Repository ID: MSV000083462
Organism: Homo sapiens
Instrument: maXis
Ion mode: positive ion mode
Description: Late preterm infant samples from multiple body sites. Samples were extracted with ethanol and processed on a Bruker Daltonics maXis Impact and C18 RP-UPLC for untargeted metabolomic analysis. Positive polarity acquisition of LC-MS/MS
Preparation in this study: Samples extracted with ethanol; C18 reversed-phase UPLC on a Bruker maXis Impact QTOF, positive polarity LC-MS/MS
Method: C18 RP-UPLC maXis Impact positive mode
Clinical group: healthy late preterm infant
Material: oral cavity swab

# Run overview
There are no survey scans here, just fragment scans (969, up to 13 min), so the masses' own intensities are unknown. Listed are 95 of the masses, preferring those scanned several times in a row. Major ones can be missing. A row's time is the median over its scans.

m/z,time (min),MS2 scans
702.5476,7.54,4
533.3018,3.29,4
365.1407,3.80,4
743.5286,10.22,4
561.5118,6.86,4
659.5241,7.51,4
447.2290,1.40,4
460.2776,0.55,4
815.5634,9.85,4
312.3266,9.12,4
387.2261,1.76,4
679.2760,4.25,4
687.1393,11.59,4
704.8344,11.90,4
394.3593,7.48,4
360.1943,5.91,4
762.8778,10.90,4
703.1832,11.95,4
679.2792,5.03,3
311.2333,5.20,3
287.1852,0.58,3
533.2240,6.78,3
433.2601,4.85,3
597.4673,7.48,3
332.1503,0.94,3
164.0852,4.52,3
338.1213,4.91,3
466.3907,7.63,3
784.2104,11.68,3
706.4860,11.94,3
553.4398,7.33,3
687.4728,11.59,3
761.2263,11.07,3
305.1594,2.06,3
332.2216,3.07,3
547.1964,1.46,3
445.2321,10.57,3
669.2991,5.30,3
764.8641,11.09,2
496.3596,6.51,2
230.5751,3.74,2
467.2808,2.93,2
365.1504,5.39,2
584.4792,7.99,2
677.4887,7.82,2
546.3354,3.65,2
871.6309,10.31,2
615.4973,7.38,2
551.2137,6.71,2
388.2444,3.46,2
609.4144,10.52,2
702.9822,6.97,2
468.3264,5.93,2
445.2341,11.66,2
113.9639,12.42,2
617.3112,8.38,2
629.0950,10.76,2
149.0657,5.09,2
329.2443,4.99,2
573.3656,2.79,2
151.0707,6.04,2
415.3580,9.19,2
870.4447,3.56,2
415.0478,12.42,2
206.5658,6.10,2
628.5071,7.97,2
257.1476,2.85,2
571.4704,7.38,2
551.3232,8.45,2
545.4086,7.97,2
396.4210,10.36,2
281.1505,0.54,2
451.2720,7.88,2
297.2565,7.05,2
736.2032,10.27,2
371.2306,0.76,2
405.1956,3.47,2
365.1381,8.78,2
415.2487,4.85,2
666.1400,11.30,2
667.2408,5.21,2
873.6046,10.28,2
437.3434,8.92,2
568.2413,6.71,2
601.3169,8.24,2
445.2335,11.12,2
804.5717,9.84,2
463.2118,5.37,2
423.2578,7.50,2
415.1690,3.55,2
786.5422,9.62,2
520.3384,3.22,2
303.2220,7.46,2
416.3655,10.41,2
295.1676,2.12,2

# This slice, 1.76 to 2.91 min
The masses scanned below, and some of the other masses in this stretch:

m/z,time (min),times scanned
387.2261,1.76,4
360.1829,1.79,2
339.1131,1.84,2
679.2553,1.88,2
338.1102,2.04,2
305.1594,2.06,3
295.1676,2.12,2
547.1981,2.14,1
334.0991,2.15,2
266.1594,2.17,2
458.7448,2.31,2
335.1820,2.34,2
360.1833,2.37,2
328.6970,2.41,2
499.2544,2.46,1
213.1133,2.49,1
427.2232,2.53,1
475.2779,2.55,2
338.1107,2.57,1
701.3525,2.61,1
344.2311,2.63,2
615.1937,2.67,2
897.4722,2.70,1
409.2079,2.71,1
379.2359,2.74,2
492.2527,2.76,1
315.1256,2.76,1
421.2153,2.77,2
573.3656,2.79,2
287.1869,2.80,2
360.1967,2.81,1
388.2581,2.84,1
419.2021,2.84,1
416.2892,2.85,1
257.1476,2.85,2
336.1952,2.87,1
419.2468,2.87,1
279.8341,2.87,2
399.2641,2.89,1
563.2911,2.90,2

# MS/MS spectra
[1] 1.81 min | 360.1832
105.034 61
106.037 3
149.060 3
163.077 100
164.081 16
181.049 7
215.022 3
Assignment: [M+NH4]+ of C20H22O5; best candidate, uncertain: Di(propylene glycol) dibenzoate, CC(COCC(C)OC(=O)c1ccccc1)OC(=O)c1ccccc1. Class: Benzene and substituted derivatives.
Assigned peaks:
  m/z 105.034 C7H5O+
  m/z 163.077 C10H11O2+
  m/z 181.049 C9H9O4+
Possible structures for C20H22O5 [M+NH4]+ (probability):
  Di(propylene glycol) dibenzoate, CC(COCC(C)OC(=O)c1ccccc1)OC(=O)c1ccccc1 63%
  2-(2-benzoyloxypropoxy)propyl benzoate, CC(COC(=O)c1ccccc1)OCC(C)OC(=O)c1ccccc1 14%
  2-(1-benzoyloxypropan-2-yloxy)propyl benzoate, CC(COC(=O)c1ccccc1)OC(C)COC(=O)c1ccccc1 6%
  3-(3-benzoyloxypropoxy)propyl benzoate, O=C(OCCCOCCCOC(=O)c1ccccc1)c1ccccc1 4%
  not listed 13%

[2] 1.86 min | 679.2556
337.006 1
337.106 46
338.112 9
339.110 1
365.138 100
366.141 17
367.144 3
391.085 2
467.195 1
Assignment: Candidate ion formulas, none certain: C40H39O10+, score 0.20.

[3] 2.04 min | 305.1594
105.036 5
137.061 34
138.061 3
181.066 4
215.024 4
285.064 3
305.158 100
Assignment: Likely Hexaethylene glycol, OCCOCCOCCOCCOCCOCCO (C12H26O7, [M+Na]+). This ion alone may not settle the call.
Assigned peaks:
  m/z 137.061 C8H9O2+
  m/z 305.158 C12H26NaO7+ (precursor)

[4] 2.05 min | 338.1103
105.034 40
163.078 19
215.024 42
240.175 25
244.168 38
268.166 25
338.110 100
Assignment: Best ion formula, uncertain: C18H18NaO5+. What was isolated is the M+1 isotope of that ion.

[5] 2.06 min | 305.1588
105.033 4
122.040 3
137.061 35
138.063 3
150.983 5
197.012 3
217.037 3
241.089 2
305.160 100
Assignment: Likely Hexaethylene glycol, OCCOCCOCCOCCOCCOCCO (C12H26O7, [M+Na]+). This ion alone may not settle the call.
Assigned peaks:
  m/z 137.061 C8H9O2+
  m/z 305.160 C12H26NaO7+ (precursor)

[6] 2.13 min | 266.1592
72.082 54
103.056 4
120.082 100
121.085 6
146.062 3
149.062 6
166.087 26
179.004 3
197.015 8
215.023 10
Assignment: Likely formula C14H20N2O3 ([M+H]+, ion C14H21N2O3+). What was isolated is the M+1 isotope of that ion.

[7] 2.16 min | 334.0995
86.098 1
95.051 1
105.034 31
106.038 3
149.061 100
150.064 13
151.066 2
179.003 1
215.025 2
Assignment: Not annotated.

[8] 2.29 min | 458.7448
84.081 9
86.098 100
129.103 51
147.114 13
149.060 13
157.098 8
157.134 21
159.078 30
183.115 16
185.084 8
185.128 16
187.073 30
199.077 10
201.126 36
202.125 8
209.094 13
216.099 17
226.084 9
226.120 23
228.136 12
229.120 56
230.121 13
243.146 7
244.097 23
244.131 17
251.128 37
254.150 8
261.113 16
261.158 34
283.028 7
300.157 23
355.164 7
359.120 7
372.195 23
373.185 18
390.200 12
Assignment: Fragments with one fitting formula: 86.098 C5H12N+, 84.081 C5H10N+. Often a marker: 86.098 (leucine or isoleucine immonium); isomers are possible.

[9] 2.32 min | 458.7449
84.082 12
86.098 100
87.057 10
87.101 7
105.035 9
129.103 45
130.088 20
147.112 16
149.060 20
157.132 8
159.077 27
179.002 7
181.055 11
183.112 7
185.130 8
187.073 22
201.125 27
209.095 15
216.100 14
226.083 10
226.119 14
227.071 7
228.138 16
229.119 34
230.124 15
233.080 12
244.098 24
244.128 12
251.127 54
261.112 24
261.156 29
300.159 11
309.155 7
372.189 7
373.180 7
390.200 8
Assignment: Fragments with one fitting formula: 147.112 C6H15N2O2+, 87.057 C3H7N2O+, 86.098 C5H12N+, 84.082 C5H10N+. Often a marker: 86.098 (leucine or isoleucine immonium); isomers are possible.

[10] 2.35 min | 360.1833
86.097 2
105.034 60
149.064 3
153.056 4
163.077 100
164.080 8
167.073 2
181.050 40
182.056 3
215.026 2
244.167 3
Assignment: [M+NH4]+ of C20H22O5; best candidate, uncertain: Di(propylene glycol) dibenzoate, CC(COCC(C)OC(=O)c1ccccc1)OC(=O)c1ccccc1.
Assigned peaks:
  m/z 105.034 C7H5O+
  m/z 153.056 C8H9O3+
  m/z 163.077 C10H11O2+
  m/z 181.050 C9H9O4+
Possible structures for C20H22O5 [M+NH4]+ (probability):
  Di(propylene glycol) dibenzoate, CC(COCC(C)OC(=O)c1ccccc1)OC(=O)c1ccccc1 61%
  2-(2-benzoyloxypropoxy)propyl benzoate, CC(COC(=O)c1ccccc1)OCC(C)OC(=O)c1ccccc1 14%
  2-(1-benzoyloxypropan-2-yloxy)propyl benzoate, CC(COC(=O)c1ccccc1)OC(C)COC(=O)c1ccccc1 6%
  3-(3-benzoyloxypropoxy)propyl benzoate, O=C(OCCCOCCCOC(=O)c1ccccc1)c1ccccc1 4%
  not listed 15%

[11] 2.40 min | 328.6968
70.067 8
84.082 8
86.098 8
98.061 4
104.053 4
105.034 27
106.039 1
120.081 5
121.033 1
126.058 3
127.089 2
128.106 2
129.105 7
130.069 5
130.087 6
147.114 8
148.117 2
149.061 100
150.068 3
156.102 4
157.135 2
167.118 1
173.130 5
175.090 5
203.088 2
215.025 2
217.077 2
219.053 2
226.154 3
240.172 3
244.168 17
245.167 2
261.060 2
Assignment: Fragments with one fitting formula: 86.098 C5H12N+, 84.082 C5H10N+.

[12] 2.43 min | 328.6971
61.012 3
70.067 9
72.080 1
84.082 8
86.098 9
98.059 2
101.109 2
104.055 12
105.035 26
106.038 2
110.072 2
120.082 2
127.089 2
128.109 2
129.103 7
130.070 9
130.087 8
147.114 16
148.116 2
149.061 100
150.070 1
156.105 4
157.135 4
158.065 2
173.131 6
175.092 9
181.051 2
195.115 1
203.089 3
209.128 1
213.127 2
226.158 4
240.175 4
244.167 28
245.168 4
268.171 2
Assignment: Fragments with one fitting formula: 86.098 C5H12N+, 84.082 C5H10N+, 70.067 C4H8N+.

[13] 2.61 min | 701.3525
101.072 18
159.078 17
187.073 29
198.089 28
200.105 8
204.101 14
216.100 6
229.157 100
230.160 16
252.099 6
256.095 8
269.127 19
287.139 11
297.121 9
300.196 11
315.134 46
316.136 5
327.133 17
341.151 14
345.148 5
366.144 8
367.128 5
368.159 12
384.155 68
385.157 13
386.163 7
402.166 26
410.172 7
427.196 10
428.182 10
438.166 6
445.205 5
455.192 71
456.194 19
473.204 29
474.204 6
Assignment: Likely formula C29H48N8O12 ([M+H]+, ion C29H49N8O12+).
Assigned peaks:
  m/z 101.072 C4H9N2O+
  m/z 159.078 C6H11N2O3+
  m/z 198.089 C8H12N3O3+
  m/z 200.105 C8H14N3O3+
  m/z 229.157 C11H21N2O3+
Possible structures for C29H48N8O12 [M+H]+ (probability):
  CC(C)CC(NC(=O)C1CCCN1C(=O)C(C)NC(=O)C(CO)NC(=O)C(CCC(N)=O)NC(=O)C(C)NC(=O)C(N)CC(=O)O)C(=O)O 30%
  not listed 70%

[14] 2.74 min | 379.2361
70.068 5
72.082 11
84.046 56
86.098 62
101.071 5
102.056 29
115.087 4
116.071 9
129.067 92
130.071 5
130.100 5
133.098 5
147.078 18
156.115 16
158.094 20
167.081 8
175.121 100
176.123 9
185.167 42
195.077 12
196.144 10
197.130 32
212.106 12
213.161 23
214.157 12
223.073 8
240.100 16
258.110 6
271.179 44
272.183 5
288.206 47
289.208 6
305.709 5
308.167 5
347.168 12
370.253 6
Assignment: Fragments with one fitting formula: 116.071 C5H10NO2+, 102.056 C4H8NO2+, 101.071 C4H9N2O+, 86.098 C5H12N+, 84.046 C4H6NO+, 72.082 C4H10N+. Often a marker: 86.098 (leucine or isoleucine immonium), 84.046 (glutamate or glutamine fragment); isomers are possible.

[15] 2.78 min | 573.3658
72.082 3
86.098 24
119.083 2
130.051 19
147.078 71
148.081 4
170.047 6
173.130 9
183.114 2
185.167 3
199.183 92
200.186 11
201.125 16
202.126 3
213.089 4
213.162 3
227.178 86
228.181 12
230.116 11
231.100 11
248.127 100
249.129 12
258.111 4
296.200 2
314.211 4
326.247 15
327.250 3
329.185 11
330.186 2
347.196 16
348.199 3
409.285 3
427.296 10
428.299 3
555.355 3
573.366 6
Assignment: [M+H]+ of C26H48N6O8; a weak lead is CCC(C)C(NC(=O)C(N)CC(C)C)C(=O)NC(C(=O)NC(C(=O)NC(CCC(N)=O)C(=O)O)C(C)O)C(C)C or something close to it.
Assigned peaks:
  m/z 86.098 C5H12N+
  m/z 130.051 C5H8NO3+
  m/z 147.078 C5H11N2O3+
  m/z 173.130 C8H17N2O2+
  m/z 199.183 C11H23N2O+
  m/z 201.125 C9H17N2O3+
  m/z 227.178 C12H23N2O2+
  m/z 248.127 C9H18N3O5+
  m/z 326.247 C17H32N3O3+
  m/z 329.185 C14H25N4O5+
  m/z 347.196 C14H27N4O6+
  m/z 573.366 C26H49N6O8+ (precursor)
Possible structures for C26H48N6O8 [M+H]+ (probability):
  CCC(C)C(NC(=O)C(N)CC(C)C)C(=O)NC(C(=O)NC(C(=O)NC(CCC(N)=O)C(=O)O)C(C)O)C(C)C 25%
  not listed 75%

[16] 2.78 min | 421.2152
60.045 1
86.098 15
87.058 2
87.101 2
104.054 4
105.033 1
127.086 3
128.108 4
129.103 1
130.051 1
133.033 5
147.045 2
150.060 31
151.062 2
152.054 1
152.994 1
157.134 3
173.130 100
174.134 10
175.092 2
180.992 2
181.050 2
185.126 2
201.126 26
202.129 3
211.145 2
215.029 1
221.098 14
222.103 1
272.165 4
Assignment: Likely formula C17H32N4O6S ([M+H]+, ion C17H33N4O6S+). Class: Polypeptides. A better scan would help confirm this.
Assigned peaks:
  m/z 86.098 C5H12N+
  m/z 104.054 C4H10NS+
  m/z 133.033 C5H9O2S+
  m/z 150.060 C5H12NO2S+
  m/z 173.130 C8H17N2O2+
  m/z 201.126 C9H17N2O3+

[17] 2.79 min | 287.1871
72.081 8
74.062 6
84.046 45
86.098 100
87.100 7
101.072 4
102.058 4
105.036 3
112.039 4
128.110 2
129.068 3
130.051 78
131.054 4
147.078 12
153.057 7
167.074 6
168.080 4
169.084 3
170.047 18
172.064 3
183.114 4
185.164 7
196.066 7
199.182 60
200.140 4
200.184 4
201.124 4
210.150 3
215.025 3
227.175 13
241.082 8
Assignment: Fragments with one fitting formula: 86.098 C5H12N+, 84.046 C4H6NO+, 74.062 C3H8NO+, 72.081 C4H10N+. Often a marker: 86.098 (leucine or isoleucine immonium), 84.046 (glutamate or glutamine fragment); isomers are possible.

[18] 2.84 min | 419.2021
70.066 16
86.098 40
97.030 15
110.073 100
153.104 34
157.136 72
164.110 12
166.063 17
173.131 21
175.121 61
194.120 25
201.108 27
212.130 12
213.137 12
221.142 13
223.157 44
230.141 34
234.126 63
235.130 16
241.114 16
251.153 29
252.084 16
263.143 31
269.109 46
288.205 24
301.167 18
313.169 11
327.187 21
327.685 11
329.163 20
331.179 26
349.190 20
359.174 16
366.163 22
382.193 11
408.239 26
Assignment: Fragments with one fitting formula: 86.098 C5H12N+, 70.066 C4H8N+. Often a marker: 86.098 (leucine or isoleucine immonium), 70.066 (proline immonium); isomers are possible. Candidate ion formulas, none certain: C22H31N2O4S+, score 0.14.

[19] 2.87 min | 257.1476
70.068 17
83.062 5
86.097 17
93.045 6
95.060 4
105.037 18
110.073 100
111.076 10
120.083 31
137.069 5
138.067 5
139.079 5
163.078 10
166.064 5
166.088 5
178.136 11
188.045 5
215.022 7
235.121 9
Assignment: Fragments with one fitting formula: 86.097 C5H12N+. Often a marker: 86.097 (leucine or isoleucine immonium); isomers are possible.

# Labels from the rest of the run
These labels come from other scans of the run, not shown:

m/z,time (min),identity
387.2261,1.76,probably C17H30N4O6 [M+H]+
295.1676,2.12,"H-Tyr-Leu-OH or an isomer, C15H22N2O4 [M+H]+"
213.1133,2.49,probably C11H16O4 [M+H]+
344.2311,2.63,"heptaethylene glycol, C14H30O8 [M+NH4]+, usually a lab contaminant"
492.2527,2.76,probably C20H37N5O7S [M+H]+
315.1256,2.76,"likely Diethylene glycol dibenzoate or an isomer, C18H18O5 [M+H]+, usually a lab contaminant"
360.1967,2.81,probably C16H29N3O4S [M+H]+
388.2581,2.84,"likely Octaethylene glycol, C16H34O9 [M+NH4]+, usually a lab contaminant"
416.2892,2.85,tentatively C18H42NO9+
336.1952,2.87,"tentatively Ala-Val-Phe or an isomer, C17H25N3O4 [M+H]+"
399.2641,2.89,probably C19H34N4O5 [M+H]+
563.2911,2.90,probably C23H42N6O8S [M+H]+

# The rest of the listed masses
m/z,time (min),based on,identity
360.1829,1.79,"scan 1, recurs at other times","tentatively Di(propylene glycol) dibenzoate, C20H22O5 [M+NH4]+, usually a lab contaminant (perhaps background, or a peak's tail)"
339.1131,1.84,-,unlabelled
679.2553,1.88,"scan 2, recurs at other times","unlabelled (perhaps background, or a peak's tail)"
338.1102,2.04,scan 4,perhaps an isotope peak of C18H18NaO5+
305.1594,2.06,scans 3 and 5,"likely Hexaethylene glycol, C12H26O7 [M+Na]+, usually a lab contaminant"
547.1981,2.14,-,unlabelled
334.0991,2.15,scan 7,unlabelled
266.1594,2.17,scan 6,perhaps an isotope peak of C14H21N2O3+
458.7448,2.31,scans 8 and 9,unlabelled
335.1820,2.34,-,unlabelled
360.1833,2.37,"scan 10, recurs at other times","tentatively Di(propylene glycol) dibenzoate, C20H22O5 [M+NH4]+, usually a lab contaminant (perhaps background, or a peak's tail)"
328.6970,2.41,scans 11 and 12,unlabelled
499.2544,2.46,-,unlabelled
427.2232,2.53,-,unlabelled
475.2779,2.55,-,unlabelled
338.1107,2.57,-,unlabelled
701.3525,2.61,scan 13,probably C29H48N8O12 [M+H]+
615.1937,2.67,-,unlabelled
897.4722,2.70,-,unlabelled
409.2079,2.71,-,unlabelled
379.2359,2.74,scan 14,unlabelled
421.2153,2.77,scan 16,probably C17H32N4O6S [M+H]+
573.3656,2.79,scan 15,"tentatively CCC(C)C(NC(=O)C(N)CC(C)C)C(=O)NC(C(=O)NC(C(=O)NC(CCC(N)=O)C(=O)O)C(C)O)C(C)C or an isomer, C26H48N6O8 [M+H]+"
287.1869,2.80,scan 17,unlabelled
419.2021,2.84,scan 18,unlabelled
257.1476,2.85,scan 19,unlabelled
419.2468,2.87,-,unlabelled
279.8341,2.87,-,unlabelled